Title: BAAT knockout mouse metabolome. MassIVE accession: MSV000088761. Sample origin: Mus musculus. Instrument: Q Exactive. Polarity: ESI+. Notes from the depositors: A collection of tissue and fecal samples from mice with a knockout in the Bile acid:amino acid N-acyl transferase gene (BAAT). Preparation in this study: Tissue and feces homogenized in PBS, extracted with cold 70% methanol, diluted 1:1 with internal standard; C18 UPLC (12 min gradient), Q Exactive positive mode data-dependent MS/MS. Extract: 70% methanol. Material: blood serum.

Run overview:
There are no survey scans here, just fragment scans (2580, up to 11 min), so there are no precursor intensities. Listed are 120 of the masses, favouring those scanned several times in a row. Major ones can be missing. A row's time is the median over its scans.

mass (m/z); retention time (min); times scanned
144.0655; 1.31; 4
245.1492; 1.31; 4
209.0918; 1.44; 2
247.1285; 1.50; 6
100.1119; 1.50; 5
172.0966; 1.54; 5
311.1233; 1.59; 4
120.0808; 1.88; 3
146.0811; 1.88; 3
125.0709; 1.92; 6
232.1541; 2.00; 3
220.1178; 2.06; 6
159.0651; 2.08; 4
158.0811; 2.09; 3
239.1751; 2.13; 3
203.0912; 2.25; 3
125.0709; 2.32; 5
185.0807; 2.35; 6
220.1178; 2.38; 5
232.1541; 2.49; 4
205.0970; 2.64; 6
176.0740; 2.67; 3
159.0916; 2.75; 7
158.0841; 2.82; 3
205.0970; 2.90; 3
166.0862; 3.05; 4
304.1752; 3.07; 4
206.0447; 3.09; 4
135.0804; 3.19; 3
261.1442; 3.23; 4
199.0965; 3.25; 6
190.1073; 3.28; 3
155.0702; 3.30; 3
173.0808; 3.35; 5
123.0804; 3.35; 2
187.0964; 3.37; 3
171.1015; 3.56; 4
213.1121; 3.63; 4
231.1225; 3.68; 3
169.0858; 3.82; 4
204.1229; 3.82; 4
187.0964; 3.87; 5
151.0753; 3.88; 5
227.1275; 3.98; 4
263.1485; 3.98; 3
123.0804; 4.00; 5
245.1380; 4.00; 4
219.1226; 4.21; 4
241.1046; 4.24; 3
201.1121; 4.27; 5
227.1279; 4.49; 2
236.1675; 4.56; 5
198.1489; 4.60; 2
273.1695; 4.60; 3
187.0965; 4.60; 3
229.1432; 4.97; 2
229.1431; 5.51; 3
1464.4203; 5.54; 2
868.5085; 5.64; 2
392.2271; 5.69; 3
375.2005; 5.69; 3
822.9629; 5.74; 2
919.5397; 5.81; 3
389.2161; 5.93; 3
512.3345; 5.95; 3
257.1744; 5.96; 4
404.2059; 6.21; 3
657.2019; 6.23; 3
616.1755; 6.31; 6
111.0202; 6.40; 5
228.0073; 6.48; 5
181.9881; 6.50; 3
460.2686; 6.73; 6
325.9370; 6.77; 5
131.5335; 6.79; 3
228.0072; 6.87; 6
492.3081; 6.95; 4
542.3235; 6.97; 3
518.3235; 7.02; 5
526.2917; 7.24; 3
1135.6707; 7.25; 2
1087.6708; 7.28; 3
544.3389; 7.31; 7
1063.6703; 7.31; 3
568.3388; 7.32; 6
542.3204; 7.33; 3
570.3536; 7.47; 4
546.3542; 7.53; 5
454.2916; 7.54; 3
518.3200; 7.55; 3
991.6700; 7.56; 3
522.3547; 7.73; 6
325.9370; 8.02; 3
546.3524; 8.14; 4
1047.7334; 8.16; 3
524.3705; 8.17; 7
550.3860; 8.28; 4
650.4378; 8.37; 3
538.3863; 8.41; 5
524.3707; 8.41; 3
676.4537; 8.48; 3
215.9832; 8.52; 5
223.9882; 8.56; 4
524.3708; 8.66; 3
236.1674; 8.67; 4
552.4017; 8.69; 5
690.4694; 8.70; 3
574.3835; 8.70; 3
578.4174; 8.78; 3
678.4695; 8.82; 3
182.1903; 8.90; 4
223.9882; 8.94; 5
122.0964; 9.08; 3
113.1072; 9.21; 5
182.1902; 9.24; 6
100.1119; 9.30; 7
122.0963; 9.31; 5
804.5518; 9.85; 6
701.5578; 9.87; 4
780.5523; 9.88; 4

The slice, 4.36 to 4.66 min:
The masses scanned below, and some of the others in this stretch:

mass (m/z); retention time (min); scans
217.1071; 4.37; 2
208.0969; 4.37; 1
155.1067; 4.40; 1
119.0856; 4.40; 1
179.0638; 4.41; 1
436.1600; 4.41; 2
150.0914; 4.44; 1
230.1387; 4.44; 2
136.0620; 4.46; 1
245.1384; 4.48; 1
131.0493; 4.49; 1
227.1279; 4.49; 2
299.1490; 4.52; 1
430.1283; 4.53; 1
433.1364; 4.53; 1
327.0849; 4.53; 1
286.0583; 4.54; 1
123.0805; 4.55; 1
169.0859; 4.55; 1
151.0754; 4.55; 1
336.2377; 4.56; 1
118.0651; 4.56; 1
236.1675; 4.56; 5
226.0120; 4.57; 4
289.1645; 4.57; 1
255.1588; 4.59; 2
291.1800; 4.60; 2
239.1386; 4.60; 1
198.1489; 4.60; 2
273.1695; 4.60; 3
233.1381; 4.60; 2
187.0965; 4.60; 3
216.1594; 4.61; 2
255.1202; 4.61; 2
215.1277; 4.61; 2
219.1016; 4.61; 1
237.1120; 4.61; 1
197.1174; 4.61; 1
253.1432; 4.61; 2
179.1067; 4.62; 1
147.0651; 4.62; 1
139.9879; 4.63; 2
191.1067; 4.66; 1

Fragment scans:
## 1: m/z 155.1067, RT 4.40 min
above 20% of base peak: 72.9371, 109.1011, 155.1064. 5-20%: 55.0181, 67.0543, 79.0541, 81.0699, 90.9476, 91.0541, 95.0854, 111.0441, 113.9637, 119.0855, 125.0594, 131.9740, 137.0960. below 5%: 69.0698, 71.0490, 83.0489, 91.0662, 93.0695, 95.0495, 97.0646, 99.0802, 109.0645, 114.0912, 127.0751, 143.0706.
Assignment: C9H15O2+; most likely C9H14O2 as [M+H]+. No structure assigned.
Peak formulas, by exact mass:
- 155.1064: C9H15O2+ precursor
- 137.0960: C9H13O+
- 127.0751: C7H11O2+
- 125.0594: C7H9O2+
- 119.0855: C9H11+
- 111.0441: C6H7O2+
- 109.1011: C8H13+
- 109.0645: C7H9O+
- 99.0802: C6H11O+
- 97.0646: C6H9O+
- 95.0854: C7H11+
- 95.0495: C6H7O+
- 93.0695: C7H9+
- 91.0541: C7H7+
- 83.0489: C5H7O+
- 81.0699: C6H9+
- 79.0541: C6H7+
- 71.0490: C4H7O+
- 69.0698: C5H9+
- 67.0543: C5H7+
- 55.0181: C3H3O+

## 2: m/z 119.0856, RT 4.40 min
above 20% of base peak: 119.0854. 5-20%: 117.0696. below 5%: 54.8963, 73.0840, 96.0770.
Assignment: The ion is C9H11+.

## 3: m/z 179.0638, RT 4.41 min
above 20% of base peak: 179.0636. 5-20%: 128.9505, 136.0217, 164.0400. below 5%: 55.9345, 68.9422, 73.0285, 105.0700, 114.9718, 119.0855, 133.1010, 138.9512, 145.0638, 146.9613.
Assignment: C9H11N2S+; most likely C9H10N2S as [M+H]+. No structure assigned.
Peak formulas, by exact mass:
- 179.0636: C9H11N2S+ precursor
- 164.0400: C8H8N2S+•
- 136.0217: C7H6NS+
- 119.0855: C9H11+
- 105.0700: C8H9+
Ranked candidates for C9H10N2S [M+H]+:
- N,N-dimethyl-1,3-benzothiazol-2-amine, CN(C)c1nc2ccccc2s1 0.50
- none of these 0.50

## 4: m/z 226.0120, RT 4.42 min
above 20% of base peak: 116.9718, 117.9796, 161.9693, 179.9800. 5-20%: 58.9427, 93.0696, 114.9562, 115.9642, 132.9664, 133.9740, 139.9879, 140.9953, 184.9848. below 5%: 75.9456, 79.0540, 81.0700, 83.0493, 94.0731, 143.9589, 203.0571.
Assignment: Likely inorganic or metal-containing ion.

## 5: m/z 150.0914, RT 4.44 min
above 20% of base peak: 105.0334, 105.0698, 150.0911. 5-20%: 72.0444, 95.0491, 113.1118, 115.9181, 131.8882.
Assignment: Tentatively N,N-dimethylbenzamide, CN(C)C(=O)c1ccccc1 (C9H11NO, [M+H]+).
Peak formulas, by exact mass:
- 150.0911: C9H12NO+ precursor
- 105.0698: C8H9+
- 105.0334: C7H5O+
- 95.0491: C6H7O+
- 72.0444: C3H6NO+
Ranked candidates for C9H11NO [M+H]+:
- N,N-dimethylbenzamide, CN(C)C(=O)c1ccccc1 0.51
- none of these 0.49

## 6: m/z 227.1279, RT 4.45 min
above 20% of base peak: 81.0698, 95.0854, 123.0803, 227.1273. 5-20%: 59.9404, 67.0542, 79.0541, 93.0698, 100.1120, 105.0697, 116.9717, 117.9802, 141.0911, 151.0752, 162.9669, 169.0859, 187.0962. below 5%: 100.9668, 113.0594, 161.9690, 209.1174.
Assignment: C12H19O4+; most likely C12H18O4 as [M+H]+. No structure assigned.
Peak formulas, by exact mass:
- 227.1273: C12H19O4+ precursor
- 209.1174: C12H17O3+
- 187.0962: C9H15O4+
- 169.0859: C9H13O3+
- 151.0752: C9H11O2+
- 141.0911: C8H13O2+
- 123.0803: C8H11O+
- 113.0594: C6H9O2+
- 105.0697: C8H9+
- 95.0854: C7H11+
- 93.0698: C7H9+
- 81.0698: C6H9+
- 79.0541: C6H7+
- 67.0542: C5H7+

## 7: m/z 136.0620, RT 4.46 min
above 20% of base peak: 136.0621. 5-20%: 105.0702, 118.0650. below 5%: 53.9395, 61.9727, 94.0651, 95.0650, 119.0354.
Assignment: The ion is C5H6N5+.

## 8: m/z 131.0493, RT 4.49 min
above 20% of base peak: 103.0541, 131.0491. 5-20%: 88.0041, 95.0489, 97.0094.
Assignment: Tentatively Cinnamic acid, O=C(O)C=Cc1ccccc1 (C9H8O2, [M+H-H2O]+).
Peak formulas, by exact mass:
- 131.0491: C9H7O+ precursor
- 103.0541: C8H7+
Ranked candidates for C9H8O2 [M+H-H2O]+:
- Cinnamic acid, O=C(O)C=Cc1ccccc1 0.68
- none of these 0.32

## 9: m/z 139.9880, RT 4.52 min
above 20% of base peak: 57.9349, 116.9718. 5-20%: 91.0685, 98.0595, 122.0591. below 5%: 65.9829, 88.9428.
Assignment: Likely inorganic or metal-containing ion. This scan alone may not settle the call.

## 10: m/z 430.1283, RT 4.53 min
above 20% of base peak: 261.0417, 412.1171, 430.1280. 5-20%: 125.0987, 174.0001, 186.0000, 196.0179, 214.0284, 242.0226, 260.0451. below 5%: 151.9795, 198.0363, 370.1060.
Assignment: Mass differences fit H2O to 412.1171. Candidate ion formulas, none certain: C17H24N3O8S+ 0.16. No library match.

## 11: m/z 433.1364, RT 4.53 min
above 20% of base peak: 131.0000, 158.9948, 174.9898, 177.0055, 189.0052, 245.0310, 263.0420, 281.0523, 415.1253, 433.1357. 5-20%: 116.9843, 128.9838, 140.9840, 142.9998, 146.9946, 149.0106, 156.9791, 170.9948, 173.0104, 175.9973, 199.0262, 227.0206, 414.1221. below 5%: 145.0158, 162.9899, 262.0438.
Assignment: Tentative composition C22H22N2NaO6+. This ion alone may not settle the call.
Peak formulas, by exact mass:
- 433.1357: C22H22N2NaO6+ precursor
- 415.1253: C22H20N2NaO5+
- 281.0523: C13H10N2NaO4+
- 263.0420: C13H8N2NaO3+

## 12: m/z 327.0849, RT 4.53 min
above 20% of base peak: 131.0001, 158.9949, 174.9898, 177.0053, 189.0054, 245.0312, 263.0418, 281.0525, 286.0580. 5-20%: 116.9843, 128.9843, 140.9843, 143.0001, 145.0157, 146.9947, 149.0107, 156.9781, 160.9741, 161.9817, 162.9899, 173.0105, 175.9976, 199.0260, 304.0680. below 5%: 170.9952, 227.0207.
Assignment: Reads as nickel adduct ion (NiC13H21N2O4+).

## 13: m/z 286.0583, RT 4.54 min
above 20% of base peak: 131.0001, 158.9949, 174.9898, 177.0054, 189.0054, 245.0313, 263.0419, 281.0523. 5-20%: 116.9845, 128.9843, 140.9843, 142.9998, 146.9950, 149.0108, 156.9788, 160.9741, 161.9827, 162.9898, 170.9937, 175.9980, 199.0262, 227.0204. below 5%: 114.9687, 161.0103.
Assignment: Reads as nickel adduct ion (NiC11H18NO4+).

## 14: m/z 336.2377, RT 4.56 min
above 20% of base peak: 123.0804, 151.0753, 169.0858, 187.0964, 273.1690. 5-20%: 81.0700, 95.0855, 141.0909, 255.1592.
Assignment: C16H34NO6+; most likely C16H30O6 as [M+NH4]+. No structure assigned.
Peak formulas, by exact mass:
- 273.1690: C14H25O5+
- 255.1592: C14H23O4+
- 169.0858: C9H13O3+
- 151.0753: C9H11O2+
- 141.0909: C8H13O2+
- 123.0804: C8H11O+
- 95.0855: C7H11+
- 81.0700: C6H9+

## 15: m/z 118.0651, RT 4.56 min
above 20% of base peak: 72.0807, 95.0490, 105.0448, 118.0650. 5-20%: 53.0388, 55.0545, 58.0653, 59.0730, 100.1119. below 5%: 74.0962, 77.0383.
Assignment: The ion is C8H8N+.

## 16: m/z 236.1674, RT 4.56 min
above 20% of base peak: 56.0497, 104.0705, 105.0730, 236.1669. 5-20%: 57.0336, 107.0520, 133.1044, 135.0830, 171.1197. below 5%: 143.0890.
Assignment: Candidate ion formulas, none certain: C11H26NO2S+ 0.78. If right, neutral C11H25NO2S, [M+H]+. If C11H26NO2S+: fragment formulas: 171.1197 C10H19S+, 143.0890 C8H15S+, 135.0830 C6H15OS+, 133.1044 C7H17S+, 107.0520 C4H11OS+, 104.0705 C4H10NO2+, 57.0336 C3H5O+, 56.0497 C3H6N+. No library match.

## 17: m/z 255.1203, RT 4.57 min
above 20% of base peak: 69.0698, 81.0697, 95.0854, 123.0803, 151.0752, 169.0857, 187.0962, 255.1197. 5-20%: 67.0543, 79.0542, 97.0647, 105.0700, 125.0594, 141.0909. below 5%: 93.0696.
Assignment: Tentatively 8-(3-hydroxypropoxy)-8-oxooctanoic acid, O=C(O)CCCCCCC(=O)OCCCO or a related isomer (C11H20O5, [M+Na]+). This ion alone may not settle the call.
Peak formulas, by exact mass:
- 255.1197: C11H20NaO5+ precursor
- 187.0962: C9H15O4+
- 169.0857: C9H13O3+
- 151.0752: C9H11O2+
- 141.0909: C8H13O2+
- 125.0594: C7H9O2+
- 123.0803: C8H11O+
- 105.0700: C8H9+
- 97.0647: C6H9O+
- 95.0854: C7H11+
- 93.0696: C7H9+
- 81.0697: C6H9+
- 79.0542: C6H7+
- 69.0698: C5H9+
- 67.0543: C5H7+

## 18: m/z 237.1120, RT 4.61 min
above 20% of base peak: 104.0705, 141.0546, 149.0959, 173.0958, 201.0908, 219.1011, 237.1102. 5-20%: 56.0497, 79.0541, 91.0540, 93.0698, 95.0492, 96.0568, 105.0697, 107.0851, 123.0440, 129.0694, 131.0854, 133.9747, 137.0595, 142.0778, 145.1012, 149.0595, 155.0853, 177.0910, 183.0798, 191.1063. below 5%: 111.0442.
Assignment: C13H17O4+; most likely C13H16O4 as [M+H]+. No structure assigned.
Peak formulas, by exact mass:
- 237.1102: C13H17O4+ precursor
- 219.1011: C13H15O3+
- 201.0908: C13H13O2+
- 191.1063: C12H15O2+
- 183.0798: C13H11O+
- 177.0910: C11H13O2+
- 173.0958: C12H13O+
- 155.0853: C12H11+
- 149.0959: C10H13O+
- 149.0595: C9H9O2+
- 145.1012: C11H13+
- 141.0546: C7H9O3+
- 137.0595: C8H9O2+
- 131.0854: C10H11+
- 129.0694: C10H9+
- 123.0440: C7H7O2+
- 111.0442: C6H7O2+
- 107.0851: C8H11+
- 105.0697: C8H9+
- 95.0492: C6H7O+
- 93.0698: C7H9+
- 91.0540: C7H7+
- 79.0541: C6H7+

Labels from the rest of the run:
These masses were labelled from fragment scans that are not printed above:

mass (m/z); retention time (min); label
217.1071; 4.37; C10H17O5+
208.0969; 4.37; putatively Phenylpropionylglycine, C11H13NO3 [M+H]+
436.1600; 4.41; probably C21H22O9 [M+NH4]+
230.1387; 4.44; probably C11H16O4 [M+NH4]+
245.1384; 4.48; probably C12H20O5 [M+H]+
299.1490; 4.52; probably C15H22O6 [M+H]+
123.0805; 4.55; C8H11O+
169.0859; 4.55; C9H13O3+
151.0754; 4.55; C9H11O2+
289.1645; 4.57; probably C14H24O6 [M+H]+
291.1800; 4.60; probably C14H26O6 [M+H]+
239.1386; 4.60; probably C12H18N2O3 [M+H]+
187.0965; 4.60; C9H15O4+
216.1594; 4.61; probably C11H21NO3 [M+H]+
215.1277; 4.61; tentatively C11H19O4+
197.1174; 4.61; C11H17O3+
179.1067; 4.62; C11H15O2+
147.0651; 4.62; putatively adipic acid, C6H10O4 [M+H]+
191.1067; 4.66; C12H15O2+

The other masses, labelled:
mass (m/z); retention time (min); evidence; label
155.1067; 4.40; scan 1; probably C9H14O2 [M+H]+
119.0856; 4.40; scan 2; probably C9H11+
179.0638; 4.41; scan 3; probably C9H10N2S [M+H]+
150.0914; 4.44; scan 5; tentatively N,N-dimethylbenzamide, C9H11NO [M+H]+
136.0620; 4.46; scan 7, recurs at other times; probably C5H6N5+ (perhaps background, or a peak's tail)
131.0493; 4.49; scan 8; tentatively Cinnamic acid, C9H8O2 [M+H-H2O]+
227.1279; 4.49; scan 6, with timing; probably [M+H-H2O]+ of the molecule that gives 245.1384 (C12H20O5)
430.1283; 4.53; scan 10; no label
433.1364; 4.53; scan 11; tentatively C22H22N2NaO6+
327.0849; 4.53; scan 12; probably a nickel adduct ion
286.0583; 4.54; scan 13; probably a nickel adduct ion
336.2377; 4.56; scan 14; probably C16H30O6 [M+NH4]+
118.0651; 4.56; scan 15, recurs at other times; probably C8H8N+ (perhaps background, or a peak's tail)
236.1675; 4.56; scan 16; no label
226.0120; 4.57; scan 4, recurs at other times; probably an inorganic or metal-containing ion (perhaps background, or a peak's tail)
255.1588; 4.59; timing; probably [M+H-2H2O]+ of the molecule that gives 291.1800 (C14H26O6)
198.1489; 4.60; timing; probably [M+H-H2O]+ of the molecule that gives 216.1594 (C11H21NO3)
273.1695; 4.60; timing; probably [M+H-H2O]+ of the molecule that gives 291.1800 (C14H26O6)
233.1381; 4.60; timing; probably [M+H]+ of the molecule that gives 255.1202 (tentatively 8-(3-hydroxypropoxy)-8-oxooctanoic acid or an isomer)
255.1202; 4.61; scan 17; tentatively 8-(3-hydroxypropoxy)-8-oxooctanoic acid or an isomer, C11H20O5 [M+Na]+
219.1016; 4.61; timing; probably [M+H-H2O]+ of the molecule that gives 237.1120 (C13H16O4)
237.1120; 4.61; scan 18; probably C13H16O4 [M+H]+
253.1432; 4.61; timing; probably [M+H-2H2O]+ of the molecule that gives 289.1645 (C14H24O6)
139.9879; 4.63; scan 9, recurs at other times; probably an inorganic or metal-containing ion (perhaps background, or a peak's tail)

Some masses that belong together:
- At 4.48 min, 2 masses probably come from one molecule, C12H20O5: 245.1384 [M+H]+ and 227.1279 [M+H-H2O]+.
- At 4.57 min, 2 masses probably come from one molecule, C14H24O6: 289.1645 [M+H]+ and 253.1432 [M+H-2H2O]+.
- At 4.60 min, 3 masses probably come from one molecule, C14H26O6: 291.1800 [M+H]+, 273.1695 [M+H-H2O]+ and 255.1588 [M+H-2H2O]+.
- At 4.61 min, 2 masses probably come from one molecule, C11H21NO3: 216.1594 [M+H]+ and 198.1489 [M+H-H2O]+.
- At 4.61 min, 2 masses probably come from one molecule, tentatively 8-(3-hydroxypropoxy)-8-oxooctanoic acid or an isomer (C11H20O5): 255.1202 [M+Na]+ and 233.1381 [M+H]+.
- At 4.61 min, 2 masses probably come from one molecule, C13H16O4: 237.1120 [M+H]+ and 219.1016 [M+H-H2O]+.